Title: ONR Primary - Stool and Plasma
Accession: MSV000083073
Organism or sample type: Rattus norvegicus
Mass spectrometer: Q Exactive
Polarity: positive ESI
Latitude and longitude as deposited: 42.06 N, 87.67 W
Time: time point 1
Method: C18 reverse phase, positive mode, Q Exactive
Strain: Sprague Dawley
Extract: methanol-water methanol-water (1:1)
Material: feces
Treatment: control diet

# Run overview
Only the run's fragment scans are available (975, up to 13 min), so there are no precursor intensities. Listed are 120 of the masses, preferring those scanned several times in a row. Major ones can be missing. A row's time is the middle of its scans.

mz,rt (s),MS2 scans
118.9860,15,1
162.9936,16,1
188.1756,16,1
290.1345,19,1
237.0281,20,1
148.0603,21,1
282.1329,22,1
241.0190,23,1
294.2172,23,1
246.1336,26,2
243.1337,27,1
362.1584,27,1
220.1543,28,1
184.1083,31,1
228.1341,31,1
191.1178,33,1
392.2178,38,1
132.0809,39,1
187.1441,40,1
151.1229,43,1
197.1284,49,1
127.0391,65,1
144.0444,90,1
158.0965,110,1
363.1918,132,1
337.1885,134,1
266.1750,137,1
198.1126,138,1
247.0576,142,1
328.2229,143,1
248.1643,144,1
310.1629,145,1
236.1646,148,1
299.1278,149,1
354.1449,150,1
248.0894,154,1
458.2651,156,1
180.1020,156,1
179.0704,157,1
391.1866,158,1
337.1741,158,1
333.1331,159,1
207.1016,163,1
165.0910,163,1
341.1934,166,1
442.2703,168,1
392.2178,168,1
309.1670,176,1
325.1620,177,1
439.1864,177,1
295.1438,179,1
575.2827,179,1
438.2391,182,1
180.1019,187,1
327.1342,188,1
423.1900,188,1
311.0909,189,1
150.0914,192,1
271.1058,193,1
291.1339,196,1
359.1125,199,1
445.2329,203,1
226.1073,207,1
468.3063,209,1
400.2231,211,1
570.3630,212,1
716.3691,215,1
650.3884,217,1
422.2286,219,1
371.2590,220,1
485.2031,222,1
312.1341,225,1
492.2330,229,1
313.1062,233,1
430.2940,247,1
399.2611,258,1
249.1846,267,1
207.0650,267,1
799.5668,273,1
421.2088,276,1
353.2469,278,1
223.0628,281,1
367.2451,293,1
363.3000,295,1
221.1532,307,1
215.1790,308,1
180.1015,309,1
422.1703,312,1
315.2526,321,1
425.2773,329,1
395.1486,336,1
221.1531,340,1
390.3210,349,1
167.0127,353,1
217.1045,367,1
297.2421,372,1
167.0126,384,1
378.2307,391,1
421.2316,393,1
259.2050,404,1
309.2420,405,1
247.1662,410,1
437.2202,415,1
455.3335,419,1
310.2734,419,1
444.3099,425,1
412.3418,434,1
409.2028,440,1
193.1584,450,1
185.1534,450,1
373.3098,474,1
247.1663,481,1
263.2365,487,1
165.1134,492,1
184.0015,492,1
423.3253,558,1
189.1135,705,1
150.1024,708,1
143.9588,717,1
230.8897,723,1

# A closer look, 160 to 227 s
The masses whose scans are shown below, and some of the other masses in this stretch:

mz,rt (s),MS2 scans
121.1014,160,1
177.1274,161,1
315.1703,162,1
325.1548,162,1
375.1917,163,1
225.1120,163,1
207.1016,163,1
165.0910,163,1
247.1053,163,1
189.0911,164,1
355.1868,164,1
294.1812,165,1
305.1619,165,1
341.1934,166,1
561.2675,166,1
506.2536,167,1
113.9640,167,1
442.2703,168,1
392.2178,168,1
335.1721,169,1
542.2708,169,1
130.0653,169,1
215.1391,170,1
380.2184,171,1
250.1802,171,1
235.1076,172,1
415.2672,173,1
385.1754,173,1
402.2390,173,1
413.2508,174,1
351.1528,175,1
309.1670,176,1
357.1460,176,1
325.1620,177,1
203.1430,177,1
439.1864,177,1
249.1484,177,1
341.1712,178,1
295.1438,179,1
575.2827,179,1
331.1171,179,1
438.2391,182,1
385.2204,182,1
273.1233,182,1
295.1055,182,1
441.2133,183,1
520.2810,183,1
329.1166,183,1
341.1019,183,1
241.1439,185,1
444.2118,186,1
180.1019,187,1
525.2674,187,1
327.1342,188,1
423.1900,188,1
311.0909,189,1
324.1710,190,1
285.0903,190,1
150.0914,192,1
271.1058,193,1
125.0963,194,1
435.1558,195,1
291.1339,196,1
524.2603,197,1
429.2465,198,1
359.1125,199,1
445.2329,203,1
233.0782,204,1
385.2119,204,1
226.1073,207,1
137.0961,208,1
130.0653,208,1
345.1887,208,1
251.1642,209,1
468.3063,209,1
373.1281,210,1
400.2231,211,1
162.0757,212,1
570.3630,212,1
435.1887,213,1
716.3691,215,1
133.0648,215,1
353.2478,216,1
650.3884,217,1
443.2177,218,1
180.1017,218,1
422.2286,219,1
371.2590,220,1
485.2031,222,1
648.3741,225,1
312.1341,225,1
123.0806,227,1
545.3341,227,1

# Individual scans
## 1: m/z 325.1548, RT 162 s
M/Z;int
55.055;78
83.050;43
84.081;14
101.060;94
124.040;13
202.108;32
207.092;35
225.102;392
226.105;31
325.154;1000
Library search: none. Tentative formulas, best first: C19H21N2O3+, score 0.50. The first would be C19H20N2O3 as [M+H]+. If C19H21N2O3+: peaks explained: 225.102 C14H13N2O+, 207.092 C14H11N2+, 101.060 C5H9O2+, 83.050 C5H7O+, 55.055 C4H7+.

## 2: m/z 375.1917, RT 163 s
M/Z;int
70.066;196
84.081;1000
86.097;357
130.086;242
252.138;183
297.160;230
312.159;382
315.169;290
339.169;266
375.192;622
Likely formula C20H26N2O5 ([M+H]+, ion C20H27N2O5+). (p = 0.87).
Fragment ions:
  70.066 = C4H8N+
  84.081 = C5H10N+
  86.097 = C5H12N+
  130.086 = C6H12NO2+
  252.138 = C17H18NO+ (C3H9NO4 lost)
  297.160 = C18H21N2O2+ (C2H6O3 lost)
  312.159 = C19H22NO3+ (CH5NO2 lost)
  375.192 = C20H27N2O5+ (precursor)

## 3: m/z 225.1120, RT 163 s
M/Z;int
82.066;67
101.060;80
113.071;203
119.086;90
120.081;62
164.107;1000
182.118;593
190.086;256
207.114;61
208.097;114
The ion is C12H17O4+. Another ion of the same compound would help confirm this. Much of the strong signal is not assigned to this ion.

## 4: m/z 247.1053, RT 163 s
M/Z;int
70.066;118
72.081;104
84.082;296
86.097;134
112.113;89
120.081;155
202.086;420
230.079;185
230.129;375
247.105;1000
The ion is C11H16N2NaO3+. Another ion of the same compound would help confirm this.

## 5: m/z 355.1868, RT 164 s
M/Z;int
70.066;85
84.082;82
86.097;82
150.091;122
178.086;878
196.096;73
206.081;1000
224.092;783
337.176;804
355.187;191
Best ion formula, uncertain: C17H27N2O6+. (p = 0.54).
Fragment ions:
  70.066 = C4H8N+
  84.082 = C5H10N+
  86.097 = C5H12N+
  150.091 = C9H12NO+
  178.086 = C10H12NO2+ (C7H15NO4 lost)
  196.096 = C10H14NO3+ (C7H13NO3 lost)
  206.081 = C11H12NO3+ (C6H15NO3 lost)
  224.092 = C11H14NO4+ (C6H13NO2 lost)
  337.176 = C17H25N2O5+ (H2O lost)
  355.187 = C17H27N2O6+ (precursor)

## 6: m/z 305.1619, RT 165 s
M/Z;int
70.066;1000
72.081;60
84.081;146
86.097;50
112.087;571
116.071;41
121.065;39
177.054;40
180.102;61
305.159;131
Best ion formula, uncertain: C15H21N4O3+. (p = 0.54).
Possible structures for C15H20N4O3 [M+H]+ (probability):
  COc1cc(C=CC(=O)NC2CCCN2C(=N)N)ccc1O (in silico), p=13%
  other, p=87%
Fragment ions:
  70.066 = C4H8N+
  72.081 = C4H10N+
  84.081 = C5H10N+
  86.097 = C5H12N+
  112.087 = C5H10N3+ (C10H11NO3 lost)
  116.071 = C5H10NO2+ (C10H11N3O lost)
  180.102 = C10H14NO2+ (C5H7N3O lost)
  305.159 = C15H21N4O3+ (precursor)

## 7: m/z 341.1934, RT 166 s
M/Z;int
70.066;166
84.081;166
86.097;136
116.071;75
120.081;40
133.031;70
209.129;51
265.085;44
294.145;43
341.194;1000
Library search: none. No confident formula. Fragments with one fitting formula: 120.081 C8H10N+, 116.071 C5H10NO2+, 86.097 C5H12N+, 84.081 C5H10N+, 70.066 C4H8N+.

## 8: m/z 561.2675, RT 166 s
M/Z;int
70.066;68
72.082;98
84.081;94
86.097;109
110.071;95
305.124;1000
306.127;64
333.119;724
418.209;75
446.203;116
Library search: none. No confident formula. Fragments with one fitting formula: 110.071 C5H8N3+, 86.097 C5H12N+, 84.081 C5H10N+, 72.082 C4H10N+.

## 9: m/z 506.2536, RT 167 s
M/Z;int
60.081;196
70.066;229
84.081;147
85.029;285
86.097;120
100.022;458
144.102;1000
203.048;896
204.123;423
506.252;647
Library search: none. No confident formula. Fragments with one fitting formula: 144.102 C7H14NO2+, 86.097 C5H12N+, 84.081 C5H10N+, 70.066 C4H8N+, 60.081 C3H10N+.

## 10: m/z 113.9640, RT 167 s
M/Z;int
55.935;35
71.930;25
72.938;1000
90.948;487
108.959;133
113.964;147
Probably not a sample metabolite as such: iron adduct ion, FeC2H4NO+. (p = 0.97)

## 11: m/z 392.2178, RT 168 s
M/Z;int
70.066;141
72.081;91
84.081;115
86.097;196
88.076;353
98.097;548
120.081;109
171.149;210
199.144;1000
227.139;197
Best ion formula, uncertain: C20H30N3O5+. (p = 0.62).
Fragment ions:
  70.066 = C4H8N+
  72.081 = C4H10N+
  84.081 = C5H10N+
  86.097 = C5H12N+
  88.076 = C4H10NO+
  98.097 = C6H12N+
  120.081 = C8H10N+
  171.149 = C9H19N2O+
  199.144 = C10H19N2O2+ (C10H11NO3 lost)
  227.139 = C11H19N2O3+ (C9H11NO2 lost)

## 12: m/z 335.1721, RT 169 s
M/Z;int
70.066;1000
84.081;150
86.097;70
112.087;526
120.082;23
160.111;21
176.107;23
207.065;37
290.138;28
Best ion formula, uncertain: C16H23N4O4+. (p = 0.66).
Fragment ions:
  70.066 = C4H8N+
  84.081 = C5H10N+
  86.097 = C5H12N+
  112.087 = C5H10N3+

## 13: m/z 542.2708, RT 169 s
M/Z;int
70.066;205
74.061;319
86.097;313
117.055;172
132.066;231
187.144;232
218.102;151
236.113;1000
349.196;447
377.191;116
Likely formula C25H39N3O10 ([M+H]+, ion C25H40N3O10+). (p = 0.89). Class: Carboxylic acids and derivatives.
Possible structures for C25H39N3O10 [M+H]+ (probability):
  CC(C)CC(NC(=O)C(NCC(=O)C(O)C(O)C(O)CO)C(C)O)C(=O)NC(Cc1ccccc1)C(=O)O (in silico), p=7%
  CCC(C)C(NC(=O)C(NCC(=O)C(O)C(O)C(O)CO)C(C)O)C(=O)NC(Cc1ccccc1)C(=O)O (in silico), p=5%
  other, p=88%
Fragment ions:
  70.066 = C4H8N+
  74.061 = C3H8NO+
  86.097 = C5H12N+
  117.055 = C5H9O3+
  132.066 = C5H10NO3+
  187.144 = C9H19N2O2+
  218.102 = C9H16NO5+
  236.113 = C9H18NO6+
  349.196 = C15H29N2O7+ (C10H11NO3 lost)
  377.191 = C16H29N2O8+ (C9H11NO2 lost)

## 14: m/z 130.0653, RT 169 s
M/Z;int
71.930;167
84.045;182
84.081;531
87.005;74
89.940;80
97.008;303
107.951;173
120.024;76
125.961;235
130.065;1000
Best ion formula, uncertain: C9H8N+. This scan alone may not settle the call. Much of the strong signal is not assigned to this ion.

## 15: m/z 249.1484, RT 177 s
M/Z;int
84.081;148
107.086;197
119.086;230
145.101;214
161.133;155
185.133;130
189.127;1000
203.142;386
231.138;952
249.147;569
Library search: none. No confident formula. Mass differences fit H2O to 231.138, CH2O2 to 203.142, C2H4O2 to 189.127, CH2O2 + H2O to 185.133. Fragments with one fitting formula: 161.133 C12H17+, 145.101 C11H13+, 119.086 C9H11+, 107.086 C8H11+, 84.081 C5H10N+.

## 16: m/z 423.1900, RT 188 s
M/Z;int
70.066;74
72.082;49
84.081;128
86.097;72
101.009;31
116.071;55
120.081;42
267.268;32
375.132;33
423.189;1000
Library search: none. No confident formula. Fragments with one fitting formula: 120.081 C8H10N+, 116.071 C5H10NO2+, 86.097 C5H12N+, 84.081 C5H10N+, 72.082 C4H10N+, 70.066 C4H8N+.

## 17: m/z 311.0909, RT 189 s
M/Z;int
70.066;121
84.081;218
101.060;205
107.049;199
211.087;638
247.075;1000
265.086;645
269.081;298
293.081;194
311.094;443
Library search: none. No confident formula. Mass differences fit H2O to 293.081, C2H2O to 269.081, CH2O2 to 265.086, CH2O2 + H2O to 247.075. Fragments with one fitting formula: 107.049 C7H7O+, 101.060 C5H9O2+, 84.081 C5H10N+, 70.066 C4H8N+.

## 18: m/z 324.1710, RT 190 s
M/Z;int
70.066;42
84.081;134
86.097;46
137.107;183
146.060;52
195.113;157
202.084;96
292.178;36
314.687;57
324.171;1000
Likely formula C19H21N3O2 ([M+H]+, ion C19H22N3O2+). This scan alone may not settle the call. (p = 0.75).
Fragment ions:
  70.066 = C4H8N+
  84.081 = C5H10N+
  86.097 = C5H12N+
  137.107 = C8H13N2+ (C11H9NO2 lost)
  146.060 = C9H8NO+ (C10H14N2O lost)
  195.113 = C10H15N2O2+ (C9H7N lost)
  324.171 = C19H22N3O2+ (precursor)

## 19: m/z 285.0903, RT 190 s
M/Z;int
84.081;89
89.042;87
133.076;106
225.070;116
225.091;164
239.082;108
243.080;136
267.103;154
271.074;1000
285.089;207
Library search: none. Tentative formulas, best first: C12H17N2O4S+, score 0.91. The first would be C12H16N2O4S as [M+H]+. If C12H17N2O4S+: fragment formulas: 271.074 C11H15N2O4S+, 243.080 C10H15N2O3S+, 225.070 C10H13N2O2S+, 133.076 C8H9N2+, 89.042 C4H9S+, 84.081 C5H10N+. Mass differences fit C2H2O to 243.080, C2H4O2 to 225.070.

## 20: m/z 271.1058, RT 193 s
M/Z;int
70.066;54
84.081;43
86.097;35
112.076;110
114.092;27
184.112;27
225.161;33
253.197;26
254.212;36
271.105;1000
Best ion formula, uncertain: C13H16N2NaO3+. Another ion of the same compound would help confirm this. (p = 0.76).
Fragment ions:
  70.066 = C4H8N+
  84.081 = C5H10N+ (C8H6NNaO3 lost)
  86.097 = C5H12N+ (C8H4NNaO3 lost)
  112.076 = C6H10NO+ (C7H6NNaO2 lost)
  114.092 = C6H12NO+ (C7H4NNaO2 lost)
  184.112 = C13H14N+ (H2NNaO3 lost)
  271.105 = C13H16N2NaO3+ (precursor)

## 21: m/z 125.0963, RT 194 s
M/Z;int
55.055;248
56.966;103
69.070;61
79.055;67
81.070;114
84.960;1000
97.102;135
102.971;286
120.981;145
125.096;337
Likely formula C8H12O ([M+H]+, ion C8H13O+). Much of the strong signal is not assigned to this ion.

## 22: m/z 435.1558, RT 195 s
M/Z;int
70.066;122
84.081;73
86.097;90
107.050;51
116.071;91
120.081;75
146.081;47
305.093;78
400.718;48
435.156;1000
Likely formula C19H28N2O6S ([M+Na]+, ion C19H28N2NaO6S+). This scan alone may not settle the call. (p = 0.83).
Possible structures for C19H28N2O6S [M+Na]+ (probability):
  CC(C)(CO)C(O)C(=O)NCCC(=O)NCCSC(=O)C(O)c1ccccc1 (in silico), p=13%
  CC(C)(CO)C(O)C(=O)NCCC(=O)NCCSC(=O)Cc1ccc(O)cc1 (in silico), p=4%
  other, p=83%
Fragment ions:
  70.066 = C4H8N+
  84.081 = C5H10N+
  86.097 = C5H12N+
  107.050 = C7H7O+
  116.071 = C5H10NO2+
  120.081 = C8H10N+
  146.081 = C6H12NO3+
  305.093 = C13H18N2NaO3S+ (C6H10O3 lost)
  435.156 = C19H28N2NaO6S+ (precursor)

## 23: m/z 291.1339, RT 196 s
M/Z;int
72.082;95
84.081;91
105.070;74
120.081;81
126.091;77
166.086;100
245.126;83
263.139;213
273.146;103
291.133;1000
Best ion formula, uncertain: C15H19N2O4+. (p = 0.77).
Fragment ions:
  72.082 = C4H10N+
  84.081 = C5H10N+
  105.070 = C8H9+ (C7H10N2O4 lost)
  120.081 = C8H10N+ (C7H9NO4 lost)
  126.091 = C7H12NO+ (C8H7NO3 lost)
  166.086 = C9H12NO2+ (C6H7NO2 lost)
  263.139 = C14H19N2O3+ (CO lost)
  291.133 = C15H19N2O4+ (precursor)

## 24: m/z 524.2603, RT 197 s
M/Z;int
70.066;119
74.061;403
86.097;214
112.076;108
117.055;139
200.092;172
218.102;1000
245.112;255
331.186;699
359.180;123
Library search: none. No confident formula. Fragments with one fitting formula: 117.055 C5H9O3+, 112.076 C6H10NO+, 86.097 C5H12N+, 70.066 C4H8N+.

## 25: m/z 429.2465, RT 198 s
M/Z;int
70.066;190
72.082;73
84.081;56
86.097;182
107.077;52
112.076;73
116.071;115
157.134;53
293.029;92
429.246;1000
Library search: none. No confident formula. Fragments with one fitting formula: 157.134 C8H17N2O+, 116.071 C5H10NO2+, 112.076 C6H10NO+, 86.097 C5H12N+, 84.081 C5H10N+, 72.082 C4H10N+, 70.066 C4H8N+.

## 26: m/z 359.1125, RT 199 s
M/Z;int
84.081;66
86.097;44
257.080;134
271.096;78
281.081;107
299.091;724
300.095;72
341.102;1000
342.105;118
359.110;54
Likely formula C19H18O7 ([M+H]+, ion C19H19O7+). (p = 0.81).
Possible structures for C19H18O7 [M+H]+ (probability):
  Spectomycin A2, COC(=CC(=O)O)C1c2cc3cccc(O)c3c(O)c2C(=O)CC1(C)O, p=37%
  other, p=63%
Fragment ions:
  271.096 = C16H15O4+ (C3H4O3 lost)
  281.081 = C17H13O4+ (C2H6O3 lost)
  299.091 = C17H15O5+ (C2H4O2 lost)
  341.102 = C19H17O6+ (H2O lost)
  359.110 = C19H19O7+ (precursor)

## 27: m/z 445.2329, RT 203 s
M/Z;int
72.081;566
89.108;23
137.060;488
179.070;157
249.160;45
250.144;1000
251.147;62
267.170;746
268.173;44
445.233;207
Tentatively JBIR-94, COc1cc(CCC(=O)NCCCCNC(=O)CCc2ccc(O)c(OC)c2)ccc1O (C24H32N2O6, [M+H]+). (p = 0.70). Class: Phenols.
Possible structures for C24H32N2O6 [M+H]+ (probability):
  JBIR-94, COc1cc(CCC(=O)NCCCCNC(=O)CCc2ccc(O)c(OC)c2)ccc1O, p=70%
  other, p=30%
Fragment ions:
  72.081 = C4H10N+
  137.060 = C8H9O2+
  179.070 = C10H11O3+
  249.160 = C14H21N2O2+ (C10H12O4 lost)
  250.144 = C14H20NO3+ (C10H13NO3 lost)
  267.170 = C14H23N2O3+ (C10H10O3 lost)
  445.233 = C24H33N2O6+ (precursor)

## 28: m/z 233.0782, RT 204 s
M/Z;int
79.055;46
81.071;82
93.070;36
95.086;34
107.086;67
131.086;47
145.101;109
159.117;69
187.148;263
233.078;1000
Likely formula C11H14O4 ([M+Na]+, ion C11H14NaO4+). (p = 0.84).
Possible structures for C11H14O4 [M+Na]+ (probability):
  COc1ccc(CCC(=O)O)cc1OC, p=13%
  other, p=87%
Fragment ions:
  79.055 = C6H7+ (C5H7NaO4 lost)
  81.071 = C6H9+ (C5H5NaO4 lost)
  93.070 = C7H9+ (C4H5NaO4 lost)
  95.086 = C7H11+ (C4H3NaO4 lost)
  107.086 = C8H11+ (C3H3NaO4 lost)
  131.086 = C10H11+ (CH3NaO4 lost)
  233.078 = C11H14NaO4+ (precursor)

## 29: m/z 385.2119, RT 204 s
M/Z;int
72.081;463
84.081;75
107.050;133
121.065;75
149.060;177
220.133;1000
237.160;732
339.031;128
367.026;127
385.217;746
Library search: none. Tentative formulas, best first: C22H29N2O4+, score 0.79. The first would be C22H28N2O4 as [M+H]+. If C22H29N2O4+: fragment formulas: 237.160 C13H21N2O2+, 220.133 C13H18NO2+, 149.060 C9H9O2+, 121.065 C8H9O+, 107.050 C7H7O+, 84.081 C5H10N+, 72.081 C4H10N+.

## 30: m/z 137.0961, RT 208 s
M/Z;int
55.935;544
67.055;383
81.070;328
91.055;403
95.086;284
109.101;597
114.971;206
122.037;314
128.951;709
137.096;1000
The ion is C9H13O+. (p = 1.00).
Fragment ions:
  67.055 = C5H7+ (C4H6O lost)
  81.070 = C6H9+ (C3H4O lost)
  91.055 = C7H7+ (C2H6O lost)
  95.086 = C7H11+ (C2H2O lost)
  109.101 = C8H13+ (CO lost)
  137.096 = C9H13O+ (precursor)

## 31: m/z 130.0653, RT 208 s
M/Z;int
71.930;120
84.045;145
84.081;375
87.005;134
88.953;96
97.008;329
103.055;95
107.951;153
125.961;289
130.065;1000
Best ion formula, uncertain: C9H8N+. Much of the strong signal is not assigned to this ion.

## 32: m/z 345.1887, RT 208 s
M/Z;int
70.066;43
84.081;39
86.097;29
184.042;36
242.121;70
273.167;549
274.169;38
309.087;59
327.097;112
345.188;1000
Likely formula C15H30O7 ([M+Na]+, ion C15H30NaO7+). This scan alone may not settle the call. (p = 0.86).
Possible structures for C15H30O7 [M+Na]+ (probability):
  CCCCOCCOCCOCCOCCOCCC(=O)O, p=36%
  CC(O)COC(C)COC(C)COC(C)COCCC(=O)O, p=4%
  other, p=60%
Fragment ions:
  273.167 = C12H26NaO5+ (C3H4O2 lost)
  345.188 = C15H30NaO7+ (precursor)

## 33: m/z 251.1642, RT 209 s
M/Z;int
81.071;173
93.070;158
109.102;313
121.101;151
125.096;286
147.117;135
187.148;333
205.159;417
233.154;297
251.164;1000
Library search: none. No confident formula. Mass differences fit H2O to 233.154, CH2O2 to 205.159, CH2O2 + H2O to 187.148. Fragments with one fitting formula: 147.117 C11H15+, 125.096 C8H13O+, 121.101 C9H13+, 109.102 C8H13+, 93.070 C7H9+, 81.071 C6H9+.

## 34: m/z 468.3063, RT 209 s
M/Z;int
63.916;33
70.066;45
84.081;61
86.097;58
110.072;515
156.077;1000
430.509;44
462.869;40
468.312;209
Likely formula C24H41N3O6 ([M+H]+, ion C24H42N3O6+). (p = 0.87). Class: Carboxylic acids and derivatives. This scan alone may not settle the call.
Fragment ions:
  70.066 = C4H8N+
  84.081 = C5H10N+
  86.097 = C5H12N+
  110.072 = C5H8N3+
  156.077 = C6H10N3O2+
  468.312 = C24H42N3O6+ (precursor)

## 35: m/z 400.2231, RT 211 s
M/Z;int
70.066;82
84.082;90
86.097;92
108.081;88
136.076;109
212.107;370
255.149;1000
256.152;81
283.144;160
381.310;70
Best ion formula, uncertain: C22H30N3O4+. Another ion of the same compound would help confirm this. (p = 0.56).
Fragment ions:
  70.066 = C4H8N+
  84.082 = C5H10N+
  86.097 = C5H12N+
  108.081 = C7H10N+
  136.076 = C8H10NO+
  212.107 = C14H14NO+ (C8H16N2O3 lost)
  255.149 = C16H19N2O+ (C6H11NO3 lost)
  283.144 = C17H19N2O2+ (C5H11NO2 lost)

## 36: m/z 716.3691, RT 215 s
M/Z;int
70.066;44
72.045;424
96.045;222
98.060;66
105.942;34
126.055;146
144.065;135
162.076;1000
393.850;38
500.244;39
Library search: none. Tentative formulas, best first: C44H50N3O6+, score 0.12. Fragments with one fitting formula: 144.065 C6H10NO3+, 126.055 C6H8NO2+, 98.060 C5H8NO+, 96.045 C5H6NO+, 72.045 C3H6NO+.

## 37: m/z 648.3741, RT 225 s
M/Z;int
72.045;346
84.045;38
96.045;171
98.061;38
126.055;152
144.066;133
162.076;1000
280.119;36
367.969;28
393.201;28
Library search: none. Tentative formulas, best first: C35H54NO10+, score 0.64. Fragments with one fitting formula: 144.066 C6H10NO3+, 126.055 C6H8NO2+, 96.045 C5H6NO+, 72.045 C3H6NO+.

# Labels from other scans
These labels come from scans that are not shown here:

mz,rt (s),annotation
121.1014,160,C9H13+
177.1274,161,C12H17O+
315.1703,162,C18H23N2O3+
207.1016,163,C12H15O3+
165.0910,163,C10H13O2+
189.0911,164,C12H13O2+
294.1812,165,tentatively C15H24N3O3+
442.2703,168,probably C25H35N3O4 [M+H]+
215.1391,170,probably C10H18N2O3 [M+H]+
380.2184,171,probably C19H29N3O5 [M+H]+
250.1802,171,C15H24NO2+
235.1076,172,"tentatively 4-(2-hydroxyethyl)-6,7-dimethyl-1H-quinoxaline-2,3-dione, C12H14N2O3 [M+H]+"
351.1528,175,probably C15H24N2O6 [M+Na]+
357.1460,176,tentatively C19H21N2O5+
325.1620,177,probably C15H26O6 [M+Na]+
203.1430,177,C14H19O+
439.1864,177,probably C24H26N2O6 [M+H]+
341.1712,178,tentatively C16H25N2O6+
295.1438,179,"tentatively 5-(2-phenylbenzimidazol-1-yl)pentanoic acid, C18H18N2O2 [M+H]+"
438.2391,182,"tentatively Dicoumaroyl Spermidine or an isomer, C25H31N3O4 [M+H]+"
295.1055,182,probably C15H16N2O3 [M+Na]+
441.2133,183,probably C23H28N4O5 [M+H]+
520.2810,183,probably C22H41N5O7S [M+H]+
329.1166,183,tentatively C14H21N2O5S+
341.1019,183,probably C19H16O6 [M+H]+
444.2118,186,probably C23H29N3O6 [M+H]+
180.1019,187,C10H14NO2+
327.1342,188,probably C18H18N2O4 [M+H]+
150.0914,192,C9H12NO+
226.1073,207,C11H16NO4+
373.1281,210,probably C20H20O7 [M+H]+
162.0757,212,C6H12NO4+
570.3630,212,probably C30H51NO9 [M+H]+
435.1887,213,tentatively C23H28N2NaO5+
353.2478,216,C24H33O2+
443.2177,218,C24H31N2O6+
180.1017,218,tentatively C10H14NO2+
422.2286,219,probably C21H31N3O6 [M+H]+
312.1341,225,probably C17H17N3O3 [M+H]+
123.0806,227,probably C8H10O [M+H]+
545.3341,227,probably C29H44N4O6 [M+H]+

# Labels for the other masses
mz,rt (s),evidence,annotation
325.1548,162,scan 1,not assigned
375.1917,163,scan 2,probably C20H26N2O5 [M+H]+
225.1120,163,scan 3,probably C12H17O4+ (the spectrum may be mixed)
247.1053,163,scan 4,probably C11H16N2NaO3+
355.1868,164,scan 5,tentatively C17H27N2O6+
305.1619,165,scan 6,tentatively C15H21N4O3+
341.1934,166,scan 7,not assigned
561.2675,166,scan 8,not assigned
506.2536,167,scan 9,not assigned
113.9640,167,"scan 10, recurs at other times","probably an iron adduct ion (perhaps background, or a peak's tail)"
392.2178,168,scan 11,tentatively C20H30N3O5+
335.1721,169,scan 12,tentatively C16H23N4O4+
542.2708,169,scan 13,probably C25H39N3O10 [M+H]+
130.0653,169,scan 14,tentatively C9H8N+ (the spectrum may be mixed)
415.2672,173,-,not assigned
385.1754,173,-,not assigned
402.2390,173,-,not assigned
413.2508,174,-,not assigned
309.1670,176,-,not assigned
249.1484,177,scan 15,not assigned
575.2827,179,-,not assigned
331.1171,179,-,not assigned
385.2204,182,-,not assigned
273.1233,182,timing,probably [M+H]+ of the molecule that gives 295.1055 (C15H16N2O3)
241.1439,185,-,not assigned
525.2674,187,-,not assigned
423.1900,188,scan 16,not assigned
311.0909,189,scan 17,not assigned
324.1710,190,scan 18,probably C19H21N3O2 [M+H]+
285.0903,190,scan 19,not assigned
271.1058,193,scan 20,tentatively C13H16N2NaO3+
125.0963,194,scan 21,probably C8H12O [M+H]+ (the spectrum may be mixed)
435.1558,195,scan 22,probably C19H28N2O6S [M+Na]+
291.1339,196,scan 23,tentatively C15H19N2O4+
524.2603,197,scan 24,not assigned
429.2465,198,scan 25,not assigned
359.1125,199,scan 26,probably C19H18O7 [M+H]+
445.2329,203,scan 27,"tentatively JBIR-94, C24H32N2O6 [M+H]+"
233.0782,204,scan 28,probably C11H14O4 [M+Na]+
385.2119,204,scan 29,not assigned
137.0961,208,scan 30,C9H13O+
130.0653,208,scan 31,tentatively C9H8N+ (the spectrum may be mixed)
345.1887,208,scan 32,probably C15H30O7 [M+Na]+
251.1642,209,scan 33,not assigned
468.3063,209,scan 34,probably C24H41N3O6 [M+H]+
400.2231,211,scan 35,tentatively C22H30N3O4+
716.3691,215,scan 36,not assigned
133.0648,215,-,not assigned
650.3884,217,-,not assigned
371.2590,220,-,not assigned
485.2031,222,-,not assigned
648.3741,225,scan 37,not assigned

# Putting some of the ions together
- At 182 s, 2 masses probably come from one molecule, C15H16N2O3: 295.1055 [M+Na]+ and 273.1233 [M+H]+.